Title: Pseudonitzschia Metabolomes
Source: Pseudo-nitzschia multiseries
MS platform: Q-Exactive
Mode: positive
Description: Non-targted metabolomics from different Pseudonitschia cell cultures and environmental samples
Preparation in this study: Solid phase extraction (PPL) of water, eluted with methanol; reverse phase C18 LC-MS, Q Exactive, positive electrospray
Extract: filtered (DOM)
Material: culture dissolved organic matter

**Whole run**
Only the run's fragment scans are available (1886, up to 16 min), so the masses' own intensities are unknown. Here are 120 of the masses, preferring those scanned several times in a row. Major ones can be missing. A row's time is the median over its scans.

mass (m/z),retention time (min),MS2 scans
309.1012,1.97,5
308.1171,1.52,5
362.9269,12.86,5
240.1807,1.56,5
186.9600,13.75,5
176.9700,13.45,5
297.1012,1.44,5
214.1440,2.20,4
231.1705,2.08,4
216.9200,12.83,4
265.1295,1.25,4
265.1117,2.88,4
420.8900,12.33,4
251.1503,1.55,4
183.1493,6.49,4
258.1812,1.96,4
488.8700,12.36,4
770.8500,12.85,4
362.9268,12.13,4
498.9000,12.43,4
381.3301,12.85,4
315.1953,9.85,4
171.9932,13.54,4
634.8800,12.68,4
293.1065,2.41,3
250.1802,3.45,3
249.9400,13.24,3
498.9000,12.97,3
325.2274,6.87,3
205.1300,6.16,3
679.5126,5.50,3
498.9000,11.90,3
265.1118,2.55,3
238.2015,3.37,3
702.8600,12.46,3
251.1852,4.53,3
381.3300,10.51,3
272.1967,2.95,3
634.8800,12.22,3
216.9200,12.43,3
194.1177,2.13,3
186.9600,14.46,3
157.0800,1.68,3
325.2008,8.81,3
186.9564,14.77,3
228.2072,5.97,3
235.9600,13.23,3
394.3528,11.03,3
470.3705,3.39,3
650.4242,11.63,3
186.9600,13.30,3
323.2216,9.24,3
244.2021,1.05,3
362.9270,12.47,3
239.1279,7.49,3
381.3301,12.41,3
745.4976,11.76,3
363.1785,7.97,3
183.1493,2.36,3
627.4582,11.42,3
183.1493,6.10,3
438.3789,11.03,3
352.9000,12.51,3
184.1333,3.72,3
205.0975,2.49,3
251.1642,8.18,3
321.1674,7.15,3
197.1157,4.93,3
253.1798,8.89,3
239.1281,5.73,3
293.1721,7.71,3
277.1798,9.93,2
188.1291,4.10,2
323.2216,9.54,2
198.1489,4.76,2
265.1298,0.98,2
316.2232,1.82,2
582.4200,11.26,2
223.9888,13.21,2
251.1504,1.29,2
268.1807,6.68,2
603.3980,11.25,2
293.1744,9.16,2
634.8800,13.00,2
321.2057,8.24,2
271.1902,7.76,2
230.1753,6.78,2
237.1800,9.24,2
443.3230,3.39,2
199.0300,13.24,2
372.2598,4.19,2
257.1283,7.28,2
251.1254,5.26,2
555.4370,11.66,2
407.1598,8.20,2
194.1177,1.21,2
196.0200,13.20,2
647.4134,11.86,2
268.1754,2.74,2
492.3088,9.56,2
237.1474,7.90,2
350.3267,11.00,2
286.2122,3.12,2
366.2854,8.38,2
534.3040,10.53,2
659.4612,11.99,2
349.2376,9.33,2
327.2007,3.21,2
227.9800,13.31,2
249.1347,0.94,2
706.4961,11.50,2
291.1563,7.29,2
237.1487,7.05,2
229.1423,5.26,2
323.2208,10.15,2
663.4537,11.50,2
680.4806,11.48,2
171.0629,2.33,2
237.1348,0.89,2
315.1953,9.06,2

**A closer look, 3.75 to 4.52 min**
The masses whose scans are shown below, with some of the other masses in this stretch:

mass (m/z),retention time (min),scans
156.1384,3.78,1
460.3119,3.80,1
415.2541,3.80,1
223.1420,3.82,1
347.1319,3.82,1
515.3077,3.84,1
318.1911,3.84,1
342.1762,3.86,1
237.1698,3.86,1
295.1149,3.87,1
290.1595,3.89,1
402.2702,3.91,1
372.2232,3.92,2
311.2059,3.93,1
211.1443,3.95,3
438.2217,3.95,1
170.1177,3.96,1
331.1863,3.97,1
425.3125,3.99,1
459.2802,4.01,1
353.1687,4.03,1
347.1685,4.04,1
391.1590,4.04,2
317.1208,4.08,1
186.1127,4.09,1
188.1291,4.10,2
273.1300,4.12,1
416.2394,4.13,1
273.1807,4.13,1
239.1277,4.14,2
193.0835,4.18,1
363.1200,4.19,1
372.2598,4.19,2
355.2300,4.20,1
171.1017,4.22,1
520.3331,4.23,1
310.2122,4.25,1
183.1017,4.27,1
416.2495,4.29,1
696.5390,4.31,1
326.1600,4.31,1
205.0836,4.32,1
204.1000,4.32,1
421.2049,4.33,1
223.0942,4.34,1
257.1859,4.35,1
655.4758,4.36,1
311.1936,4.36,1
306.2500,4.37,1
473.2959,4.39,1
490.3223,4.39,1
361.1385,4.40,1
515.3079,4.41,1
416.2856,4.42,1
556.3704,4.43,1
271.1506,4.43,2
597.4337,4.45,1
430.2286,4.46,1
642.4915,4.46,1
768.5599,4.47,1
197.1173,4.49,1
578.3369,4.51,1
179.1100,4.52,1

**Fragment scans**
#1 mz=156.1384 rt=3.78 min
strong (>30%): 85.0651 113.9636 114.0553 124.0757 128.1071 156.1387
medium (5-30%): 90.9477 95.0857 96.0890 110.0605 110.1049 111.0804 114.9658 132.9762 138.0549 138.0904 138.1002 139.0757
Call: Best ion formula, uncertain: C9H18NO+.

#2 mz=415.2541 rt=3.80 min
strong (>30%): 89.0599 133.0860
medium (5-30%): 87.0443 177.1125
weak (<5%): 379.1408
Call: [M+H]+ of C18H38O10: Nonaethylene glycol, OCCOCCOCCOCCOCCOCCOCCOCCOCCO. (p = 0.91).
Peaks: m/z 177.1125 C8H17O4+ (piece *CCOCCOCCOCCO); m/z 133.0860 C6H13O3+ (piece *CCOCCOCCO); m/z 89.0599 C4H9O2+ (piece *CCOCCO); m/z 87.0443 C4H7O2+
Candidates for C18H38O10 [M+H]+, with the chance of each: Nonaethylene glycol, OCCOCCOCCOCCOCCOCCOCCOCCOCCO 0.91; other 0.09

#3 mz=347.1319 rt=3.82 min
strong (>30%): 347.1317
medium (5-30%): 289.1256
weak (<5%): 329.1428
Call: Ion C13H24NaO9+, likely [M+Na]+ of C13H24O9; structure open. Another ion of the same compound would help confirm this. (p = 0.91).
Peaks: m/z 347.1317 C13H24NaO9+ precursor; m/z 289.1256 C11H22NaO7+ (C2H2O2 lost)

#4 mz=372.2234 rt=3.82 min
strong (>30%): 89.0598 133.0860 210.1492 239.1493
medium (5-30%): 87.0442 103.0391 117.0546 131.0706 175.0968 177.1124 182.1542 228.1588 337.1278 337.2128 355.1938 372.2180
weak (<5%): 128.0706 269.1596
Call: Best ion formula, uncertain: C15H34NO9+. (p = 0.59).
Peaks: m/z 239.1493 C10H23O6+; m/z 228.1588 C12H22NO3+; m/z 210.1492 C12H20NO2+; m/z 182.1542 C11H20NO+; m/z 177.1124 C8H17O4+; m/z 175.0968 C8H15O4+; m/z 133.0860 C6H13O3+; m/z 131.0706 C6H11O3+; m/z 117.0546 C5H9O3+; m/z 103.0391 C4H7O3+; m/z 89.0598 C4H9O2+; m/z 87.0442 C4H7O2+

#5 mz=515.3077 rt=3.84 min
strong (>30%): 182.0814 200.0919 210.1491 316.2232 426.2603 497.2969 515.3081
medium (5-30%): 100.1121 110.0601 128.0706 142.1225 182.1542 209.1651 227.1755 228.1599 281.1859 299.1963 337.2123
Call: Ion C24H43N4O8+, likely [M+H]+ of C24H42N4O8; structure open. (p = 0.95).
Peaks: m/z 515.3081 C24H43N4O8+ precursor; m/z 497.2969 C24H41N4O7+ (H2O lost); m/z 426.2603 C21H36N3O6+ (C3H7NO2 lost); m/z 337.2123 C18H29N2O4+; m/z 316.2232 C15H30N3O4+; m/z 299.1963 C15H27N2O4+; m/z 281.1859 C15H25N2O3+; m/z 228.1599 C12H22NO3+; m/z 227.1755 C12H23N2O2+; m/z 210.1491 C12H20NO2+; m/z 209.1651 C12H21N2O+; m/z 200.0919 C9H14NO4+; m/z 182.1542 C11H20NO+; m/z 182.0814 C9H12NO3+; m/z 142.1225 C8H16NO+; m/z 128.0706 C6H10NO2+; m/z 110.0601 C6H8NO+; m/z 100.1121 C6H14N+

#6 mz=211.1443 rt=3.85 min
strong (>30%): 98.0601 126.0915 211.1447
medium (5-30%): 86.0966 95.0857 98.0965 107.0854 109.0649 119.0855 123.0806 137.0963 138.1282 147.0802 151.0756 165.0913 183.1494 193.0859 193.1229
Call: The ion is C11H19N2O2+. (p = 1.00).
Peaks: m/z 211.1447 C11H19N2O2+ precursor; m/z 183.1494 C10H19N2O+ (CO lost); m/z 165.0913 C10H13O2+ (CH6N2 lost); m/z 151.0756 C9H11O2+ (C2H8N2 lost); m/z 147.0802 C10H11O+; m/z 138.1282 C9H16N+ (C2H3NO2 lost); m/z 137.0963 C9H13O+ (C2H6N2O lost); m/z 126.0915 C7H12NO+ (C4H7NO lost); m/z 123.0806 C8H11O+ (C3H8N2O lost); m/z 119.0855 C9H11+ (C2H8N2O2 lost); m/z 109.0649 C7H9O+; m/z 107.0854 C8H11+; m/z 98.0965 C6H12N+; m/z 98.0601 C5H8NO+; m/z 95.0857 C7H11+; m/z 86.0966 C5H12N+

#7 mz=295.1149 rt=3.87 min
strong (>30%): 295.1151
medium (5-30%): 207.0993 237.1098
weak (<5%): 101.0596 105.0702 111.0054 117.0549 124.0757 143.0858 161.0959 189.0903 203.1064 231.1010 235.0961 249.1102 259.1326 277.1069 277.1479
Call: Ion C13H20NaO6+, likely [M+Na]+ of C13H20O6; structure open. (p = 0.87).
Peaks: m/z 295.1151 C13H20NaO6+ precursor; m/z 249.1102 C12H18NaO4+ (CH2O2 lost); m/z 237.1098 C11H18NaO4+ (C2H2O2 lost); m/z 235.0961 C13H15O4+; m/z 207.0993 C10H16NaO3+ (C3H4O3 lost); m/z 203.1064 C13H15O2+; m/z 189.0903 C12H13O2+; m/z 161.0959 C11H13O+; m/z 143.0858 C11H11+; m/z 117.0549 C5H9O3+; m/z 111.0054 C3H4NaO3+; m/z 105.0702 C8H9+; m/z 101.0596 C5H9O2+

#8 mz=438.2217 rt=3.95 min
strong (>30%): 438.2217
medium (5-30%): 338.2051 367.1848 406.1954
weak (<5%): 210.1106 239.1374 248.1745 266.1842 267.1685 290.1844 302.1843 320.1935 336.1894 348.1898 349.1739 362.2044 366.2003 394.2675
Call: Ion C19H33N3NaO7+, likely [M+Na]+ of C19H33N3O7; structure open. (p = 0.81).
Peaks: m/z 438.2217 C19H33N3NaO7+ precursor; m/z 406.1954 C18H29N3NaO6+ (CH4O lost); m/z 367.1848 C16H28N2NaO6+ (C3H5NO lost); m/z 366.2003 C16H29N3NaO5+ (C3H4O2 lost); m/z 362.2044 C17H29N3NaO4+ (C2H4O3 lost); m/z 349.1739 C16H26N2NaO5+ (C3H7NO2 lost); m/z 348.1898 C16H27N3NaO4+ (C3H6O3 lost); m/z 338.2051 C15H29N3NaO4+; m/z 336.1894 C15H27N3NaO4+; m/z 302.1843 C15H25N3NaO2+; m/z 248.1745 C12H23N3NaO+; m/z 210.1106 C9H17NNaO3+

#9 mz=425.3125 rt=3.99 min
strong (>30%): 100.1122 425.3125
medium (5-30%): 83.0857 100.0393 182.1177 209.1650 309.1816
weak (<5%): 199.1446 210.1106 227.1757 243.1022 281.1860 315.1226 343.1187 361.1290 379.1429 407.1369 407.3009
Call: Ion C22H41N4O4+, likely [M+H]+ of C22H40N4O4; structure open. (p = 0.73). Class: Lactams.
Peaks: m/z 425.3125 C22H41N4O4+ precursor; m/z 407.3009 C22H39N4O3+ (H2O lost); m/z 309.1816 C16H25N2O4+; m/z 227.1757 C12H23N2O2+; m/z 209.1650 C12H21N2O+; m/z 199.1446 C10H19N2O2+; m/z 182.1177 C10H16NO2+; m/z 100.1122 C6H14N+; m/z 100.0393 C4H6NO2+; m/z 83.0857 C6H11+

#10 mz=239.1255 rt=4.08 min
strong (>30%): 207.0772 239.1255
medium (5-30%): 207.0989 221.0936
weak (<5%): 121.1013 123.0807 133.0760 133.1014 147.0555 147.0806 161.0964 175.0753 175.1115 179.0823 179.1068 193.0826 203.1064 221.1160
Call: Best ion formula, uncertain: C11H20NaO4+. This spectrum alone may not be enough to confirm it.

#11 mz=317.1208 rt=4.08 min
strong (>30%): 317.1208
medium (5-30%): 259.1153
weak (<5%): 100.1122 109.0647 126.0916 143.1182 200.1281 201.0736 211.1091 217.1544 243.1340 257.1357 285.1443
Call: Best ion formula, uncertain: C12H22NaO8+. A better scan would help confirm this.

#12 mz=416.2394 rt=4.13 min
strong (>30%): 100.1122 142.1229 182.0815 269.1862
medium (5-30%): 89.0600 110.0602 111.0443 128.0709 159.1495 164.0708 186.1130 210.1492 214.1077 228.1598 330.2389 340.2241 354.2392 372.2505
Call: Ion C19H34N3O7+, likely [M+H]+ of C19H33N3O7; structure open. (p = 0.77).
Peaks: m/z 372.2505 C18H34N3O5+ (CO2 lost); m/z 354.2392 C18H32N3O4+ (CH2O3 lost); m/z 340.2241 C17H30N3O4+ (C2H4O3 lost); m/z 330.2389 C16H32N3O4+ (C3H2O3 lost); m/z 269.1862 C14H25N2O3+; m/z 228.1598 C12H22NO3+; m/z 214.1077 C10H16NO4+; m/z 210.1492 C12H20NO2+; m/z 186.1130 C9H16NO3+; m/z 182.0815 C9H12NO3+; m/z 164.0708 C9H10NO2+; m/z 159.1495 C8H19N2O+; m/z 142.1229 C8H16NO+; m/z 128.0709 C6H10NO2+; m/z 111.0443 C6H7O2+; m/z 110.0602 C6H8NO+; m/z 100.1122 C6H14N+; m/z 89.0600 C4H9O2+

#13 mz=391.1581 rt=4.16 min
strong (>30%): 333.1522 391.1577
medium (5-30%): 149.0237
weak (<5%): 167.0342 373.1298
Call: Ion C15H28NaO10+, likely [M+Na]+ of C15H28O10; structure open. (p = 0.75).
Peaks: m/z 391.1577 C15H28NaO10+ precursor; m/z 333.1522 C13H26NaO8+ (C2H2O2 lost); m/z 167.0342 C8H7O4+; m/z 149.0237 C8H5O3+
Candidates for C15H28O10 [M+Na]+, with the chance of each: COC(=O)COCCOCCOCCOCCOCCOCC(=O)O 0.45; other 0.55

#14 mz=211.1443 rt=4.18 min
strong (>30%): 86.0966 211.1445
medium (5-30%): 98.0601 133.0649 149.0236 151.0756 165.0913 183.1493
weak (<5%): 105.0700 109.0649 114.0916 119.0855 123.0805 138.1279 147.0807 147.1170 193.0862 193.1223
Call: The ion is C11H19N2O2+. (p = 1.00).
Peaks: m/z 211.1445 C11H19N2O2+ precursor; m/z 183.1493 C10H19N2O+ (CO lost); m/z 165.0913 C10H13O2+ (CH6N2 lost); m/z 151.0756 C9H11O2+ (C2H8N2 lost); m/z 147.0807 C10H11O+; m/z 138.1279 C9H16N+ (C2H3NO2 lost); m/z 133.0649 C9H9O+; m/z 123.0805 C8H11O+ (C3H8N2O lost); m/z 119.0855 C9H11+ (C2H8N2O2 lost); m/z 114.0916 C6H12NO+ (C5H7NO lost); m/z 109.0649 C7H9O+; m/z 105.0700 C8H9+; m/z 98.0601 C5H8NO+; m/z 86.0966 C5H12N+

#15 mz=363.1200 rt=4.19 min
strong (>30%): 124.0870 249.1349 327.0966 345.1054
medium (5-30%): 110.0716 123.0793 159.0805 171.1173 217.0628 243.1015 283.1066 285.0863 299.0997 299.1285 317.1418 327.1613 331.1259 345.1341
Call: Best ion formula, uncertain: C17H19N2O7+. A better scan would help confirm this.

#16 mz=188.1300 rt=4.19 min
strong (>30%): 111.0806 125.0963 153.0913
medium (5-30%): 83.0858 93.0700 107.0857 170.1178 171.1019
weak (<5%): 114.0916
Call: Low-mass fragments fit 171.1019 C9H15O3+, 170.1178 C9H16NO2+, 125.0963 C8H13O+, 111.0806 C7H11O+, 83.0858 C6H11+.

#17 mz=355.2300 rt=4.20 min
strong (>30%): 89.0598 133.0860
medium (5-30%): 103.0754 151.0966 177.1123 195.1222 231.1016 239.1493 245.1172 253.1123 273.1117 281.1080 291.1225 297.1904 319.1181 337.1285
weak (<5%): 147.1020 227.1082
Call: Low-mass fragments fit 151.0966 C6H15O4+, 133.0860 C6H13O3+, 103.0754 C5H11O2+, 89.0598 C4H9O2+. Often a marker: 133.0860 (polyethylene glycol unit), 89.0598 (polyethylene glycol unit); isomers are possible.

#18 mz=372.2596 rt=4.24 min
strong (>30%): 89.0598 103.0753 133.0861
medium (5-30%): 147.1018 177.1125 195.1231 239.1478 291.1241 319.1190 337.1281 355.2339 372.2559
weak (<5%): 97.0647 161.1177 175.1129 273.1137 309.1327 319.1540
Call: Ion C16H38NO8+, likely [M+NH4]+ of C16H34O8; structure open. (p = 0.96).
Peaks: m/z 372.2559 C16H38NO8+ precursor; m/z 355.2339 C16H35O8+ (NH3 lost); m/z 195.1231 C8H19O5+; m/z 177.1125 C8H17O4+; m/z 161.1177 C8H17O3+; m/z 147.1018 C7H15O3+; m/z 133.0861 C6H13O3+; m/z 103.0753 C5H11O2+; m/z 97.0647 C6H9O+; m/z 89.0598 C4H9O2+
Candidates for C16H34O8 [M+NH4]+, with the chance of each: CC(CO)OCC(C)OCCOCCOCCOCCOCCO (in silico) 0.10; CC(O)COC(C)COCCOCCOCCOCCOCCO (in silico) 0.06; other 0.84

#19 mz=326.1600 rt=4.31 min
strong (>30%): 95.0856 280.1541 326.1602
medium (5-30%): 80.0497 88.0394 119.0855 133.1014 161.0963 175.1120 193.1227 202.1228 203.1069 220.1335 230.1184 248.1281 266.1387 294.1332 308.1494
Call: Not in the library, but it fragments like 3-Pyrrolidineacetic acid, 2-carboxy-4-[(1Z,3E,5R)-5-carboxy-1-methyl-1,3-hexadien-1-yl]-, (2S,3S,4S)- (CC(=CC=CC(C)C(=O)O)C1CNC(C(=O)O)C1CC(=O)O) offset by +14.0157 = +CH2. Formula C16H23NO6, [M+H]+. Probably one more CH2 (methylated form or homolog); the site is not known. Treat the relationship as a lead only.
Peaks: m/z 326.1602 C16H24NO6+ precursor; m/z 308.1494 C16H22NO5+ (H2O lost); m/z 294.1332 C15H20NO5+ (CH4O lost); m/z 280.1541 C15H22NO4+ (CH2O2 lost); m/z 266.1387 C14H20NO4+ (C2H4O2 lost); m/z 248.1281 C14H18NO3+ (C2H6O3 lost); m/z 230.1184 C14H16NO2+; m/z 220.1335 C13H18NO2+; m/z 203.1069 C13H15O2+; m/z 202.1228 C13H16NO+; m/z 193.1227 C12H17O2+; m/z 175.1120 C12H15O+; m/z 161.0963 C11H13O+; m/z 133.1014 C10H13+; m/z 119.0855 C9H11+; m/z 95.0856 C7H11+; m/z 88.0394 C3H6NO2+; m/z 80.0497 C5H6N+

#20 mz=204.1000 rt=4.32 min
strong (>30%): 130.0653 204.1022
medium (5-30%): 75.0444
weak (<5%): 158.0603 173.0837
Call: Ion C12H14NO2+, likely [M+H]+ of C12H13NO2; structure open. (p = 0.82).
Peaks: m/z 204.1022 C12H14NO2+ precursor; m/z 130.0653 C9H8N+ (C3H6O2 lost); m/z 75.0444 C3H7O2+

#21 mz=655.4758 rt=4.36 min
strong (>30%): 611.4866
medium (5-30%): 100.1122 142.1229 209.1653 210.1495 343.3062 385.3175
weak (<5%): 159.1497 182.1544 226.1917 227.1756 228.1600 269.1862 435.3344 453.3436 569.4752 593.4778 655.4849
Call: Neutral losses: CO2 to 611.4866. Low-mass fragments fit 142.1229 C8H16NO+, 100.1122 C6H14N+.

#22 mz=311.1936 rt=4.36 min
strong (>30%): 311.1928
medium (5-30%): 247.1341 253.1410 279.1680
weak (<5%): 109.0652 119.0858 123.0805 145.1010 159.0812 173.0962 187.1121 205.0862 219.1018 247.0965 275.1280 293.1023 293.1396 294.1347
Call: Neutral losses: CH4O to 279.1680. Low-mass fragments fit 109.0652 C7H9O+.

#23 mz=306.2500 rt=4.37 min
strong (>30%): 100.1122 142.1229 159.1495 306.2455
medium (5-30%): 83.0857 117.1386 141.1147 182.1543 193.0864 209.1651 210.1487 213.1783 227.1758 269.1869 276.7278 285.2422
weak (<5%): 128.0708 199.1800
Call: Low-mass fragments fit 159.1495 C8H19N2O+, 142.1229 C8H16NO+, 117.1386 C6H17N2+, 100.1122 C6H14N+, 83.0857 C6H11+.

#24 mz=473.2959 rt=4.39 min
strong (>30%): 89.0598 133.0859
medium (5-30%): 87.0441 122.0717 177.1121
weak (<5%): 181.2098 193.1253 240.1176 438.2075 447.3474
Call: Ion C21H45O11+, likely [M+H]+ of C21H44O11; structure open. (p = 0.81).
Peaks: m/z 177.1121 C8H17O4+; m/z 133.0859 C6H13O3+; m/z 89.0598 C4H9O2+; m/z 87.0441 C4H7O2+

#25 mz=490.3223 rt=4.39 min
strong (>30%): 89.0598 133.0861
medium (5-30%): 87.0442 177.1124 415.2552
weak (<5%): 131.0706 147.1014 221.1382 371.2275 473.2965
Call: Elutes with scan 24, and the two masses fit one molecule, C21H44O11, as [M+H]+ there and [M+NH4]+ here. [M+NH4]+ of C21H44O11, probably COCCOCCOCCOCCOCCOCCOCCOCCOCCOCCO. (p = 0.72). Class: Organooxygen compounds.
Peaks: m/z 473.2965 C21H45O11+ (NH3 lost); m/z 415.2552 C18H39O10+ (piece *OCCOCCOCCOCCOCCOCCOCCOCCOCCO); m/z 177.1124 C8H17O4+; m/z 133.0861 C6H13O3+; m/z 89.0598 C4H9O2+; m/z 87.0442 C4H7O2+
Candidates for C21H44O11 [M+NH4]+, with the chance of each: COCCOCCOCCOCCOCCOCCOCCOCCOCCOCCO 0.72; other 0.28

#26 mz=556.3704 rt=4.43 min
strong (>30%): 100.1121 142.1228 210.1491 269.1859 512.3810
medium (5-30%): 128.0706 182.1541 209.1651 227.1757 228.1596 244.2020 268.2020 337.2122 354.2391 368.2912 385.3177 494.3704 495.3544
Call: Ion C27H50N5O7+, likely [M+H]+ of C27H49N5O7; structure open. (p = 0.84).
Peaks: m/z 512.3810 C26H50N5O5+ (CO2 lost); m/z 495.3544 C26H47N4O5+ (CH3NO2 lost); m/z 494.3704 C26H48N5O4+ (CH2O3 lost); m/z 385.3177 C20H41N4O3+; m/z 368.2912 C20H38N3O3+; m/z 354.2391 C18H32N3O4+; m/z 337.2122 C18H29N2O4+; m/z 269.1859 C14H25N2O3+; m/z 268.2020 C14H26N3O2+; m/z 244.2020 C12H26N3O2+; m/z 228.1596 C12H22NO3+; m/z 227.1757 C12H23N2O2+; m/z 210.1491 C12H20NO2+; m/z 209.1651 C12H21N2O+; m/z 182.1541 C11H20NO+; m/z 142.1228 C8H16NO+; m/z 128.0706 C6H10NO2+; m/z 100.1121 C6H14N+

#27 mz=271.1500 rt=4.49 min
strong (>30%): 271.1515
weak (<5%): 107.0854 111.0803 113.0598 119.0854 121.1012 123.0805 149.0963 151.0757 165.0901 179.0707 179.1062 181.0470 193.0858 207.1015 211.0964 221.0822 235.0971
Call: Low-mass fragments fit 121.1012 C9H13+, 119.0854 C9H11+, 107.0854 C8H11+.

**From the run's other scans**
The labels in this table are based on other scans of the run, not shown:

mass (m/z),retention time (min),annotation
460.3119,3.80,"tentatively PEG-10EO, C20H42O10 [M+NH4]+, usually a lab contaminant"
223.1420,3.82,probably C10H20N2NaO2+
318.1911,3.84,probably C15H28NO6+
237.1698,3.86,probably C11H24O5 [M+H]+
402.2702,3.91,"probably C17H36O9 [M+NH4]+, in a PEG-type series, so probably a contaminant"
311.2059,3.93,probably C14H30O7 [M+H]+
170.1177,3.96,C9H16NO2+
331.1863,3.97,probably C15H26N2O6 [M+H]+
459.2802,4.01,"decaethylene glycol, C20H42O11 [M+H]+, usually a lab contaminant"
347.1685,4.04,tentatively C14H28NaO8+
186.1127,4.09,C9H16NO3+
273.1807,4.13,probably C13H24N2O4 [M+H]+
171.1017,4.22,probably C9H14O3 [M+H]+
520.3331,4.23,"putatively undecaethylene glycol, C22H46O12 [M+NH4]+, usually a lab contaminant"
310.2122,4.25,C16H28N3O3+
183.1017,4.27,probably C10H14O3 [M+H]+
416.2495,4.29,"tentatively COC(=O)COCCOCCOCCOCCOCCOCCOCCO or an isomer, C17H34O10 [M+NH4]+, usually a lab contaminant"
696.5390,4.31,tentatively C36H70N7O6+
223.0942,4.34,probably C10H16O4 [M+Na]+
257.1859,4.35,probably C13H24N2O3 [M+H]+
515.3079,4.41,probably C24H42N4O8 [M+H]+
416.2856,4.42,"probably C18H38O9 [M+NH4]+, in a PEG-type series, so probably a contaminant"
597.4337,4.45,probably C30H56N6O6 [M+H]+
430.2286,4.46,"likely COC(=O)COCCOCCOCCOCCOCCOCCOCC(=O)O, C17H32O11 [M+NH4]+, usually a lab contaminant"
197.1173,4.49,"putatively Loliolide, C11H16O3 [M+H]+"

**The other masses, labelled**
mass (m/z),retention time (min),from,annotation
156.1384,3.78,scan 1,tentatively C9H18NO+
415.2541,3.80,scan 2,"Nonaethylene glycol, C18H38O10 [M+H]+, usually a lab contaminant"
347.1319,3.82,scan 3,probably C13H24O9 [M+Na]+
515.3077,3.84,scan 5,probably C24H42N4O8 [M+H]+
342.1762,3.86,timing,probably [M+NH4]+ of the molecule that gives 347.1319 (C13H24O9)
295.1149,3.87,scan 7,probably C13H20O6 [M+Na]+
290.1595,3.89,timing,probably [M+NH4]+ of the molecule that gives 295.1149 (C13H20O6)
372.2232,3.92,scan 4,"tentatively C15H34NO9+, in a PEG-type series, so probably a contaminant"
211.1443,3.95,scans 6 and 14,C11H19N2O2+
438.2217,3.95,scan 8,probably C19H33N3O7 [M+Na]+
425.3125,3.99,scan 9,probably C22H40N4O4 [M+H]+
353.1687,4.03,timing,probably [M+Na]+ of the molecule that gives 331.1863 (C15H26N2O6)
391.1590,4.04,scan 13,probably C15H28O10 [M+Na]+
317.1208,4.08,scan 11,tentatively C12H22NaO8+
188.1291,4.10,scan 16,unknown
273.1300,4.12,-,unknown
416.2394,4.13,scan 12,probably C19H33N3O7 [M+H]+
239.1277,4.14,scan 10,tentatively C11H20NaO4+
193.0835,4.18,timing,probably [M+Na]+ of the molecule that gives 171.1017 (C9H14O3)
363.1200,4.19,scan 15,tentatively C17H19N2O7+
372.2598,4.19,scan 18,"probably C16H34O8 [M+NH4]+, in a PEG-type series, so probably a contaminant"
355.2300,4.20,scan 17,unknown
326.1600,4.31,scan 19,probably C16H23NO6 [M+H]+
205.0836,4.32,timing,probably [M+Na]+ of the molecule that gives 183.1017 (C10H14O3)
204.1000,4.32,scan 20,probably C12H13NO2 [M+H]+
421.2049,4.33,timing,"probably [M+Na]+ of the molecule that gives 416.2495 (tentatively COC(=O)COCCOCCOCCOCCOCCOCCOCCO or an isomer), usually a lab contaminant"
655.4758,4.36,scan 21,unknown
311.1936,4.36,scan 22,unknown
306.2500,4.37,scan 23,unknown
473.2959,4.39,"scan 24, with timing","probably [M+H]+ of the molecule that gives 490.3223 (likely COCCOCCOCCOCCOCCOCCOCCOCCOCCOCCO), usually a lab contaminant"
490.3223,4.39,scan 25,"likely COCCOCCOCCOCCOCCOCCOCCOCCOCCOCCO, C21H44O11 [M+NH4]+, usually a lab contaminant"
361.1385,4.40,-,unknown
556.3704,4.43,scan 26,probably C27H49N5O7 [M+H]+
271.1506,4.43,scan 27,unknown
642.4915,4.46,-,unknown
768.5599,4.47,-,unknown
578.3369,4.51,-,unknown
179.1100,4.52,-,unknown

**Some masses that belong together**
- At 3.82 min, 2 masses probably come from one molecule, C13H24O9: 347.1319 [M+Na]+ and 342.1762 [M+NH4]+.
- At 3.87 min, 2 masses probably come from one molecule, C13H20O6: 295.1149 [M+Na]+ and 290.1595 [M+NH4]+.
- At 3.97 min, 2 masses probably come from one molecule, C15H26N2O6: 331.1863 [M+H]+ and 353.1687 [M+Na]+.
- At 4.22 min, 2 masses probably come from one molecule, C9H14O3: 171.1017 [M+H]+ and 193.0835 [M+Na]+.
- At 4.27 min, 2 masses probably come from one molecule, C10H14O3: 183.1017 [M+H]+ and 205.0836 [M+Na]+.
- At 4.29 min, 2 masses probably come from one molecule, tentatively COC(=O)COCCOCCOCCOCCOCCOCCOCCO or an isomer (C17H34O10), usually a lab contaminant: 416.2495 [M+NH4]+ and 421.2049 [M+Na]+.
- At 4.39 min, 2 masses probably come from one molecule, likely COCCOCCOCCOCCOCCOCCOCCOCCOCCOCCO (C21H44O11), usually a lab contaminant: 490.3223 [M+NH4]+ and 473.2959 [M+H]+.